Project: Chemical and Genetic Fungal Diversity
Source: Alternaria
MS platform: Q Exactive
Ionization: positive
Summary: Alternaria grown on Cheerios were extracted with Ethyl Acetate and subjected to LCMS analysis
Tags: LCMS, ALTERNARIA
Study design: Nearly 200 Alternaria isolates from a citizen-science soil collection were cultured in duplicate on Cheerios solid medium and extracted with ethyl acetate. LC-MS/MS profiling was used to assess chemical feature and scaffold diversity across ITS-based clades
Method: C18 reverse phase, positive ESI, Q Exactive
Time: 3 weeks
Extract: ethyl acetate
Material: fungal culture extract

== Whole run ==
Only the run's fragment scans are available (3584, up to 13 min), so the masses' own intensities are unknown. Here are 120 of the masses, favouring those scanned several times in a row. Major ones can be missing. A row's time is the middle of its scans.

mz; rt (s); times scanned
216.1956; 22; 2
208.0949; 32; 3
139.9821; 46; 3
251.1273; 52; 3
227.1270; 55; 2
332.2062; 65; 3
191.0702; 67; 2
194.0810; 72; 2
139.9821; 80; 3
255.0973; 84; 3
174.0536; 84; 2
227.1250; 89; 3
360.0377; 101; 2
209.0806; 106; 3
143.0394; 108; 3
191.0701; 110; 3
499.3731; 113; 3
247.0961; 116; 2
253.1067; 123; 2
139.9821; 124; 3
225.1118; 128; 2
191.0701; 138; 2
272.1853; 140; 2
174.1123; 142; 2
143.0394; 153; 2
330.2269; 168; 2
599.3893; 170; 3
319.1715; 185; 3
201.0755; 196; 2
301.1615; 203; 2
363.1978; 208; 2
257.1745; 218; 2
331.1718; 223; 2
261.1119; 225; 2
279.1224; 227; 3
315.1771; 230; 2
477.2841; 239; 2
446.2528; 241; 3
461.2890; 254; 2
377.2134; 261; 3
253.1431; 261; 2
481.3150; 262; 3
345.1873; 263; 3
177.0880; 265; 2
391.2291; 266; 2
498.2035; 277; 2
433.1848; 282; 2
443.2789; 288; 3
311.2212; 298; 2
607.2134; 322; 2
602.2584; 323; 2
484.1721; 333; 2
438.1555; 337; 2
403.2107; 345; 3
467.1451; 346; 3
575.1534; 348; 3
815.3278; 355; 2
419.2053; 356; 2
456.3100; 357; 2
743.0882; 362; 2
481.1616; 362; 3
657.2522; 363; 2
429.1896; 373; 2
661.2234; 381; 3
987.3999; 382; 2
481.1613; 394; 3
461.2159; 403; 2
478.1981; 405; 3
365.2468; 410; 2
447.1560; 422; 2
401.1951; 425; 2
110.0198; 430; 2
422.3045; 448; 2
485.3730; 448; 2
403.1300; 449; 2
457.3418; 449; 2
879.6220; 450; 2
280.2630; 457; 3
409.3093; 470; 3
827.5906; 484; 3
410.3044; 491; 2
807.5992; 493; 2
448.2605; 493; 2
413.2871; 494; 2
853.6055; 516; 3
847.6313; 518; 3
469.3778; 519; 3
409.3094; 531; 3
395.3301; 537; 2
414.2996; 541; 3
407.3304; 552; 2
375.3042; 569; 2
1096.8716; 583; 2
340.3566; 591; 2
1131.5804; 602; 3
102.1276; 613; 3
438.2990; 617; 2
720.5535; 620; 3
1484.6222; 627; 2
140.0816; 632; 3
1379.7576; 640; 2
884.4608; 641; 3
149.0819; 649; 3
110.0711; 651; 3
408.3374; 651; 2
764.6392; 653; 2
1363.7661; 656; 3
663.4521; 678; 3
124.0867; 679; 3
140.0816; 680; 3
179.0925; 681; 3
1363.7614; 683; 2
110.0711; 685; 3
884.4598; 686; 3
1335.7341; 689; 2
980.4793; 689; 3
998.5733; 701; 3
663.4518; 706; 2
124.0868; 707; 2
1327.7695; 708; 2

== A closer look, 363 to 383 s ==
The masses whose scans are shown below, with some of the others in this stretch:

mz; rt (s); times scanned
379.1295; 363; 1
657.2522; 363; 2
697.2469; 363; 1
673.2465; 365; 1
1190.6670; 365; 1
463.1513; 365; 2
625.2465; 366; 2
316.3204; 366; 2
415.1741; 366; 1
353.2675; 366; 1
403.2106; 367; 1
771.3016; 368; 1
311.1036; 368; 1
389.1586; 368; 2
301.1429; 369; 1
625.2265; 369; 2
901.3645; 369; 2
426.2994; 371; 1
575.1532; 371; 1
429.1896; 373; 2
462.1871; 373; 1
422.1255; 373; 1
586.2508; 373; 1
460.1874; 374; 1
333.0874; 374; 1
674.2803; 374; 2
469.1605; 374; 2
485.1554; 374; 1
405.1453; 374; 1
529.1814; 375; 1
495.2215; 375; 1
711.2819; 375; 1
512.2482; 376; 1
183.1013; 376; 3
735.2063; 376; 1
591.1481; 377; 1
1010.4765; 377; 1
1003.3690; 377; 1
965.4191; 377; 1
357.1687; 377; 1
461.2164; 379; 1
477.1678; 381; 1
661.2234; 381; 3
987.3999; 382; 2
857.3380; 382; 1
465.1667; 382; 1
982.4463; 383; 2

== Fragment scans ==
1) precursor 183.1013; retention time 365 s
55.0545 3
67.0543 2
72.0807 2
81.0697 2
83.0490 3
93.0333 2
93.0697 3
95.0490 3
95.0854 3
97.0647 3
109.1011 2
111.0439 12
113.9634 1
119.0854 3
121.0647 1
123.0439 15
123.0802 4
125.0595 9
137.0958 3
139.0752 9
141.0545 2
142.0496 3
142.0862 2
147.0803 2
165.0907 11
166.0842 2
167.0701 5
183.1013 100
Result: C10H15O3+; most likely C10H14O3 as [M+H]+. No structure assigned.
Peak formulas, by exact mass:
- 55.0545 C4H7+
- 67.0543 C5H7+
- 81.0697 C6H9+
- 83.0490 C5H7O+
- 93.0333 C6H5O+ loss of C4H10O2
- 93.0697 C7H9+ loss of C3H6O3
- 95.0490 C6H7O+ loss of C4H8O2
- 95.0854 C7H11+ loss of C3H4O3
- 97.0647 C6H9O+ loss of C4H6O2
- 109.1011 C8H13+ loss of C2H2O3
- 111.0439 C6H7O2+ loss of C4H8O
- 119.0854 C9H11+ loss of CH2O2 + H2O
- 121.0647 C8H9O+ loss of C2H6O2
- 123.0439 C7H7O2+ loss of C3H8O
- 123.0802 C8H11O+ loss of C2H4O2
- 125.0595 C7H9O2+ loss of C3H6O
- 137.0958 C9H13O+ loss of CH2O2
- 139.0752 C8H11O2+ loss of C2H4O
- 141.0545 C7H9O3+ loss of C3H6
- 147.0803 C10H11O+ loss of 2 H2O
- 165.0907 C10H13O2+ loss of H2O
- 167.0701 C9H11O3+ loss of CH4
- 183.1013 precursor

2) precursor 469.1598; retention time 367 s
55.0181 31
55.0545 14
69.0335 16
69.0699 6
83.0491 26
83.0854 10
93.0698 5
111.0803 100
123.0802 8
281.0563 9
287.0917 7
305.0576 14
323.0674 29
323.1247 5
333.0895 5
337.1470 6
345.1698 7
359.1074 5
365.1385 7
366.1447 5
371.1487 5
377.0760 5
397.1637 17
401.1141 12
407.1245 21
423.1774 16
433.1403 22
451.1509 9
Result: Mass differences fit 2 H2O to 433.1403. Fragments with one fitting formula: 123.0802 C8H11O+, 111.0803 C7H11O+, 83.0854 C6H11+, 83.0491 C5H7O+, 69.0699 C5H9+, 69.0335 C4H5O+, 55.0545 C4H7+, 55.0181 C3H3O+.

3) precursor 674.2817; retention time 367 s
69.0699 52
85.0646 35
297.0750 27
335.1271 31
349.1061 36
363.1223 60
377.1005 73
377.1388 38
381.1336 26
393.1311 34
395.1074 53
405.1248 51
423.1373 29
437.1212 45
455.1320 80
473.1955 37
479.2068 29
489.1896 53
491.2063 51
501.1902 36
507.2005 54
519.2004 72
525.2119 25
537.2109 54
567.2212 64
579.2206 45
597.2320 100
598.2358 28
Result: Best ion formula, uncertain: C34H44NO13+. Another ion of the same compound would help confirm this.
Peak formulas, by exact mass:
- 69.0699 C5H9+
- 85.0646 C5H9O+
- 297.0750 C17H13O5+
- 335.1271 C21H19O4+
- 349.1061 C21H17O5+
- 363.1223 C22H19O5+
- 377.1005 C22H17O6+
- 377.1388 C23H21O5+
- 381.1336 C22H21O6+
- 393.1311 C23H21O6+
- 405.1248 C16H23NO11+•
- 423.1373 C16H25NO12+•
- 437.1212 C24H21O8+
- 455.1320 C24H23O9+
- 479.2068 C28H31O7+
- 491.2063 C29H31O7+
- 507.2005 C29H31O8+
- 525.2119 C29H33O9+
- 537.2109 C30H33O9+
- 567.2212 C31H35O10+
- 579.2206 C32H35O10+
- 597.2320 C32H37O11+ loss of C2H7NO2

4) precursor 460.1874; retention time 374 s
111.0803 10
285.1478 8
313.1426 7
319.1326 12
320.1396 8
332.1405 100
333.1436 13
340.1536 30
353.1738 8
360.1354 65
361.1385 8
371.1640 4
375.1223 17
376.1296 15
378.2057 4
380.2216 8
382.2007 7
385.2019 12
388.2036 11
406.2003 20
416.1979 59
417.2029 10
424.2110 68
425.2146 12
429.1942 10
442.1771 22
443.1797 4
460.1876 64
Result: C25H31ClNO5+; most likely C25H30ClNO5 as [M+H]+. No structure assigned. Likely class: Isoquinolines and derivatives.
Ranked candidates for C25H30ClNO5 [M+H]+:
- CCC(C)C=CC1=CC2=C(Cl)C(=O)C3(C)OC(=O)C(C(=O)C(C)CC)=C3C2=CN1CCO (in silico) 0.14
- none of these 0.86
Peak formulas, by exact mass:
- 111.0803 C7H11O+
- 285.1478 C18H21O3+
- 313.1426 C19H21O4+
- 319.1326 C18H22ClNO2+•
- 320.1396 C18H23ClNO2+
- 332.1405 C19H23ClNO2+
- 340.1536 C20H22NO4+
- 353.1738 C22H25O4+
- 360.1354 C20H23ClNO3+
- 375.1223 C20H22ClNO4+•
- 376.1296 C20H23ClNO4+ loss of C5H8O
- 380.2216 C24H30NO3+ loss of CHClO2
- 382.2007 C23H28NO4+ loss of C2H3ClO
- 385.2019 C23H29O5+ loss of C2H2ClN
- 388.2036 C23H31ClNO2+ loss of C2O3
- 406.2003 C25H28NO4+
- 416.1979 C24H31ClNO3+ loss of CO2
- 424.2110 C25H30NO5+ loss of HCl
- 442.1771 C25H29ClNO4+ loss of H2O
- 460.1876 precursor

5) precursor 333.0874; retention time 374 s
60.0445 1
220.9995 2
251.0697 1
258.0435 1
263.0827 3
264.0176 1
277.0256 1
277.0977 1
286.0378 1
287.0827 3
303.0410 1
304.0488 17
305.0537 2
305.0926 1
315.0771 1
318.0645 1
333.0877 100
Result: Reads as metal adduct ion.

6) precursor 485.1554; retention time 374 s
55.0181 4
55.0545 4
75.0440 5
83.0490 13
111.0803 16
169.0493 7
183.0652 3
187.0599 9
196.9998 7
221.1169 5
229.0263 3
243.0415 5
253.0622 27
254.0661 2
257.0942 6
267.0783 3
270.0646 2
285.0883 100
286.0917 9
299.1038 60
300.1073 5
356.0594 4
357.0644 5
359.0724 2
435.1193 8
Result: Fragments with one fitting formula: 111.0803 C7H11O+, 83.0490 C5H7O+.

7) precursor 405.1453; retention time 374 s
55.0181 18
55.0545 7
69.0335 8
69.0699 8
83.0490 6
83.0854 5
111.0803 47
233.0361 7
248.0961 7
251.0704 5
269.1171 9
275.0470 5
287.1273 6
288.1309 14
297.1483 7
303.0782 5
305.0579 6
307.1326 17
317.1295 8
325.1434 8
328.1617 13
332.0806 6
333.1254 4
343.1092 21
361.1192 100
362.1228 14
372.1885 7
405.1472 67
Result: Fragments with one fitting formula: 111.0803 C7H11O+, 83.0490 C5H7O+, 69.0699 C5H9+, 69.0335 C4H5O+, 55.0545 C4H7+, 55.0181 C3H3O+. Candidate ion formulas, none certain: C21H26O6P+, score 0.14.

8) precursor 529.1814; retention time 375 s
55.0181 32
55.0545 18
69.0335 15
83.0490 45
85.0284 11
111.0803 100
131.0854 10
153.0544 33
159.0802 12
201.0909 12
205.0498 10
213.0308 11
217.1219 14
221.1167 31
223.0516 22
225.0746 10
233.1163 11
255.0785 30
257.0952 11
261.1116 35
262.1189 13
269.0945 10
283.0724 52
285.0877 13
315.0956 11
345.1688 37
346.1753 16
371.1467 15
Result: Fragments with one fitting formula: 153.0544 C8H9O3+, 131.0854 C10H11+, 111.0803 C7H11O+, 85.0284 C4H5O2+, 83.0490 C5H7O+, 69.0335 C4H5O+, 55.0545 C4H7+, 55.0181 C3H3O+. Candidate ion formulas, none certain: C29H30NaO8+, score 0.23.

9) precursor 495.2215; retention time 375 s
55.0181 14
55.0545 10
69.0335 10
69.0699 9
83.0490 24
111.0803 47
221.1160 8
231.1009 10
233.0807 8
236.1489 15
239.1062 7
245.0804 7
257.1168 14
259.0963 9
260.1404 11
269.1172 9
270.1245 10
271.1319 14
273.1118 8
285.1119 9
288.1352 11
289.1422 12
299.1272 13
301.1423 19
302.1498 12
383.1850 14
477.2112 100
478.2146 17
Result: C25H35O10+; most likely C25H34O10 as [M+H]+. No structure assigned.
Peak formulas, by exact mass:
- 55.0181 C3H3O+
- 55.0545 C4H7+
- 69.0335 C4H5O+
- 69.0699 C5H9+
- 83.0490 C5H7O+
- 111.0803 C7H11O+
- 221.1160 C13H17O3+
- 231.1009 C14H15O3+
- 233.0807 C13H13O4+
- 239.1062 C16H15O2+
- 245.0804 C14H13O4+
- 257.1168 C16H17O3+
- 259.0963 C15H15O4+
- 260.1404 C16H20O3+•
- 269.1172 C17H17O3+
- 270.1245 C17H18O3+•
- 271.1319 C17H19O3+
- 273.1118 C16H17O4+
- 285.1119 C17H17O4+
- 288.1352 C17H20O4+•
- 289.1422 C17H21O4+
- 299.1272 C18H19O4+
- 301.1423 C18H21O4+
- 302.1498 C18H22O4+•
- 383.1850 C23H27O5+
- 477.2112 C25H33O9+ loss of H2O

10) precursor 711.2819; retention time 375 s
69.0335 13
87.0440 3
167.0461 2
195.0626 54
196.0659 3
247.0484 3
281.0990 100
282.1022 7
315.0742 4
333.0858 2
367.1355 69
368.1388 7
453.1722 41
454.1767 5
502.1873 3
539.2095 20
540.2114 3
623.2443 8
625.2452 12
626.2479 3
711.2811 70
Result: The ion is C32H48NaO16+.
Peak formulas, by exact mass:
- 69.0335 C4H5O+
- 195.0626 C8H12NaO4+
- 281.0990 C12H18NaO6+
- 367.1355 C16H24NaO8+
- 453.1722 C20H30NaO10+
- 625.2452 C28H42NaO14+ loss of C4H6O2
- 711.2811 precursor

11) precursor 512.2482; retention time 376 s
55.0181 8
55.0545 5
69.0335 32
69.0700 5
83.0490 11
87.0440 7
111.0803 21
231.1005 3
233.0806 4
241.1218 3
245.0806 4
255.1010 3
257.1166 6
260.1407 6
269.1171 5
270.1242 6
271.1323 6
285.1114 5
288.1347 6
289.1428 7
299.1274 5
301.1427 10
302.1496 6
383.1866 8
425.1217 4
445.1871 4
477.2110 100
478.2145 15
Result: Appears at about the same time as scan 9, and the two masses fit one molecule, C25H34O10, as [M+H]+ there and [M+NH4]+ here. That would make the ion C25H38NO10+.
Peak formulas, by exact mass:
- 55.0181 C3H3O+
- 55.0545 C4H7+
- 69.0335 C4H5O+
- 69.0700 C5H9+
- 83.0490 C5H7O+
- 87.0440 C4H7O2+
- 111.0803 C7H11O+
- 233.0806 C13H13O4+
- 257.1166 C16H17O3+
- 269.1171 C17H17O3+
- 271.1323 C17H19O3+
- 289.1428 C17H21O4+
- 301.1427 C18H21O4+
- 477.2110 C25H33O9+ loss of H2O + NH3

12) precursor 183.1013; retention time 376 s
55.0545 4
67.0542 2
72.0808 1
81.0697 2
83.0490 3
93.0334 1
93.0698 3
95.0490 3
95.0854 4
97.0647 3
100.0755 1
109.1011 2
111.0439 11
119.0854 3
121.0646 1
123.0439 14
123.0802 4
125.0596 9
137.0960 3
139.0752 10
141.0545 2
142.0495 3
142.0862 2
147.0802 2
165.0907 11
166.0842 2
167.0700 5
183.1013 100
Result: C10H15O3+; most likely C10H14O3 as [M+H]+. No structure assigned.
Peak formulas, by exact mass:
- 55.0545 C4H7+
- 67.0542 C5H7+
- 81.0697 C6H9+
- 83.0490 C5H7O+
- 93.0334 C6H5O+ loss of C4H10O2
- 93.0698 C7H9+ loss of C3H6O3
- 95.0490 C6H7O+ loss of C4H8O2
- 95.0854 C7H11+ loss of C3H4O3
- 97.0647 C6H9O+ loss of C4H6O2
- 109.1011 C8H13+ loss of C2H2O3
- 111.0439 C6H7O2+ loss of C4H8O
- 119.0854 C9H11+ loss of CH2O2 + H2O
- 121.0646 C8H9O+ loss of C2H6O2
- 123.0439 C7H7O2+ loss of C3H8O
- 123.0802 C8H11O+ loss of C2H4O2
- 125.0596 C7H9O2+ loss of C3H6O
- 137.0960 C9H13O+ loss of CH2O2
- 139.0752 C8H11O2+ loss of C2H4O
- 141.0545 C7H9O3+ loss of C3H6
- 147.0802 C10H11O+ loss of 2 H2O
- 165.0907 C10H13O2+ loss of H2O
- 167.0700 C9H11O3+ loss of CH4
- 183.1013 precursor

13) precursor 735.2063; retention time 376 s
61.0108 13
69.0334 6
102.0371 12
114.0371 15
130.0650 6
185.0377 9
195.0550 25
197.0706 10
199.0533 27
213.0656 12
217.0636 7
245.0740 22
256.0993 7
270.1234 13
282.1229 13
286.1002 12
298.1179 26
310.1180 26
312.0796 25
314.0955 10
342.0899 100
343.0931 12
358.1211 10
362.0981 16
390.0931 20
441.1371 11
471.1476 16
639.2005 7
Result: Fragments with one fitting formula: 130.0650 C9H8N+, 69.0334 C4H5O+.

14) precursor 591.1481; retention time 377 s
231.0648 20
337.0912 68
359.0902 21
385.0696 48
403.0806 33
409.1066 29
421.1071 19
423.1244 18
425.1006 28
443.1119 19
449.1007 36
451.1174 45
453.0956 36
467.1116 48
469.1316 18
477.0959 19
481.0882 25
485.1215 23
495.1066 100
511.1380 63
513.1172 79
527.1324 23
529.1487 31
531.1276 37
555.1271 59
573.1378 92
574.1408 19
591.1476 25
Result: C31H27O12+; most likely C31H26O12 as [M+H]+. No structure assigned.
Peak formulas, by exact mass:
- 231.0648 C13H11O4+
- 337.0912 C16H17O8+
- 359.0902 C22H15O5+
- 385.0696 C23H13O6+
- 403.0806 C23H15O7+
- 409.1066 C26H17O5+
- 421.1071 C27H17O5+
- 425.1006 C26H17O6+
- 443.1119 C26H19O7+
- 449.1007 C28H17O6+
- 451.1174 C28H19O6+
- 453.0956 C27H17O7+
- 467.1116 C28H19O7+
- 477.0959 C29H17O7+
- 485.1215 C28H21O8+
- 495.1066 C29H19O8+
- 511.1380 C30H23O8+ loss of CH4O4
- 513.1172 C29H21O9+ loss of C2H6O3
- 527.1324 C30H23O9+ loss of CH2O2 + H2O
- 529.1487 C30H25O9+ loss of CH2O3
- 531.1276 C29H23O10+ loss of C2H4O2
- 555.1271 C31H23O10+ loss of 2 H2O
- 573.1378 C31H25O11+ loss of H2O
- 591.1476 precursor

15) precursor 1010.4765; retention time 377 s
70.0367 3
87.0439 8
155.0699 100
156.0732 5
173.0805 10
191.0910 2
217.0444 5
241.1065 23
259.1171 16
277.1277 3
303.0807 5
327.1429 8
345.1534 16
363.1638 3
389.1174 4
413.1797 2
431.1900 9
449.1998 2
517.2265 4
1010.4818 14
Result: Fragments with one fitting formula: 155.0699 C8H11O3+, 87.0439 C4H7O2+.

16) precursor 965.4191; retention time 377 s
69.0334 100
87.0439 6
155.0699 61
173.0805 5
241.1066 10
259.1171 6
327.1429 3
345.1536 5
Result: Best ion formula, uncertain: C44H69O23+.
Peak formulas, by exact mass:
- 69.0334 C4H5O+
- 87.0439 C4H7O2+
- 155.0699 C8H11O3+
- 173.0805 C8H13O4+
- 241.1066 C12H17O5+
- 259.1171 C12H19O6+
- 345.1536 C16H25O8+

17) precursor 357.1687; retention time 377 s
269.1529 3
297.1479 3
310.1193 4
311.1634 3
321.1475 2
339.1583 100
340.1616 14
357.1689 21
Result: The ion is C21H25O5+.
Peak formulas, by exact mass:
- 339.1583 C21H23O4+ loss of H2O
- 357.1689 precursor

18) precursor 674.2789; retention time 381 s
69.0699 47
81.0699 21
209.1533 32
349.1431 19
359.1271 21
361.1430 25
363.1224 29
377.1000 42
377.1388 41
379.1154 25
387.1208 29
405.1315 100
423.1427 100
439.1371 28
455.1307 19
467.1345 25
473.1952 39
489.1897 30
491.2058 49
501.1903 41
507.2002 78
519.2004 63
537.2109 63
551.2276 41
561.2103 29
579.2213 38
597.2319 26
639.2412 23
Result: C34H44NO13+; most likely C34H40O13 as [M+NH4]+. No structure assigned.
Peak formulas, by exact mass:
- 69.0699 C5H9+
- 81.0699 C6H9+
- 209.1533 C13H21O2+
- 349.1431 C22H21O4+
- 359.1271 C23H19O4+
- 361.1430 C23H21O4+
- 363.1224 C22H19O5+
- 377.1000 C22H17O6+
- 377.1388 C23H21O5+
- 379.1154 C22H19O6+
- 405.1315 C24H21O6+
- 423.1427 C24H23O7+
- 439.1371 C24H23O8+
- 467.1345 C25H23O9+
- 491.2058 C29H31O7+
- 507.2002 C29H31O8+
- 537.2109 C30H33O9+
- 551.2276 C31H35O9+
- 561.2103 C32H33O9+
- 579.2213 C32H35O10+
- 597.2319 C32H37O11+ loss of C2H7NO2
- 639.2412 C34H39O12+ loss of H2O + NH3

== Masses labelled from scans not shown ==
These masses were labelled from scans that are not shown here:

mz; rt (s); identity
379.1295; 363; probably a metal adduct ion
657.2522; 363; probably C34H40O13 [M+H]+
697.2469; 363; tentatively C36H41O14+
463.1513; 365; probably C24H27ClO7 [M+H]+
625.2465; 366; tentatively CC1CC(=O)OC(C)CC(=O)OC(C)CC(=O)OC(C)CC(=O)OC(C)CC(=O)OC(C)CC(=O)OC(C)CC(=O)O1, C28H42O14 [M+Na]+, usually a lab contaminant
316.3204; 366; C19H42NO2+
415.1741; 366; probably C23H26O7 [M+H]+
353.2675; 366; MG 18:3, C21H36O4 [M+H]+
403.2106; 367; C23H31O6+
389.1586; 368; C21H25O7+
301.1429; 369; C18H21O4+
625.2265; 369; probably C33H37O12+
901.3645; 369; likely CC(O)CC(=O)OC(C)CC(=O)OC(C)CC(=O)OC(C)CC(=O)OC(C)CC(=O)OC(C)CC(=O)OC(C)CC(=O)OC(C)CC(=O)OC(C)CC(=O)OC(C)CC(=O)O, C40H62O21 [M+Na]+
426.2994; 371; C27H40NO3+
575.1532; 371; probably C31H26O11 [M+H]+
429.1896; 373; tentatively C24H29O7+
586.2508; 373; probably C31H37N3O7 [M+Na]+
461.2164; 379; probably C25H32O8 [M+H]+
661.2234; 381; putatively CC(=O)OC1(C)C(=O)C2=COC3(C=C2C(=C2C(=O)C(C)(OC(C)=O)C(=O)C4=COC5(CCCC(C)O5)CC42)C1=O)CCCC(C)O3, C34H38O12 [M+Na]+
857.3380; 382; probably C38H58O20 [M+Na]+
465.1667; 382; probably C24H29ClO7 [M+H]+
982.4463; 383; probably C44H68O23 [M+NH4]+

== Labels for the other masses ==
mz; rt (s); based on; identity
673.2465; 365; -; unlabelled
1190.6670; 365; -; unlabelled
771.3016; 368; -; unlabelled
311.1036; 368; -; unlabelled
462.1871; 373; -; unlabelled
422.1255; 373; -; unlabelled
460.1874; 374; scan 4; probably C25H30ClNO5 [M+H]+
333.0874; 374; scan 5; probably a metal adduct ion
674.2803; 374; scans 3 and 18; probably C34H40O13 [M+NH4]+
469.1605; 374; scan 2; unlabelled
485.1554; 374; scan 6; unlabelled
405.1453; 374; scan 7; unlabelled
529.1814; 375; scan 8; unlabelled
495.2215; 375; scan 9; probably C25H34O10 [M+H]+
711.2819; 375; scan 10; C32H48NaO16+
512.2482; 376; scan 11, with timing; probably [M+NH4]+ of the molecule that gives 495.2215 (C25H34O10)
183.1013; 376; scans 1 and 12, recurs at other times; probably C10H14O3 [M+H]+ (perhaps background, or a peak's tail)
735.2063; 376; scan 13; unlabelled
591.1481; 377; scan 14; probably C31H26O12 [M+H]+
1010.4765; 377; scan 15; unlabelled
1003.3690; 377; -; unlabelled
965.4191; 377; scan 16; tentatively C44H69O23+
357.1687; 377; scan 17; C21H25O5+
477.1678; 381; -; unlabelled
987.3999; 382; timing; probably [M+Na]+ of the molecule that gives 982.4463 (C44H68O23)

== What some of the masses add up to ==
- At 375 s, 2 masses probably come from one molecule, C25H34O10: 495.2215 [M+H]+ and 512.2482 [M+NH4]+.
- At 383 s, 2 masses probably come from one molecule, C44H68O23: 982.4463 [M+NH4]+ and 987.3999 [M+Na]+.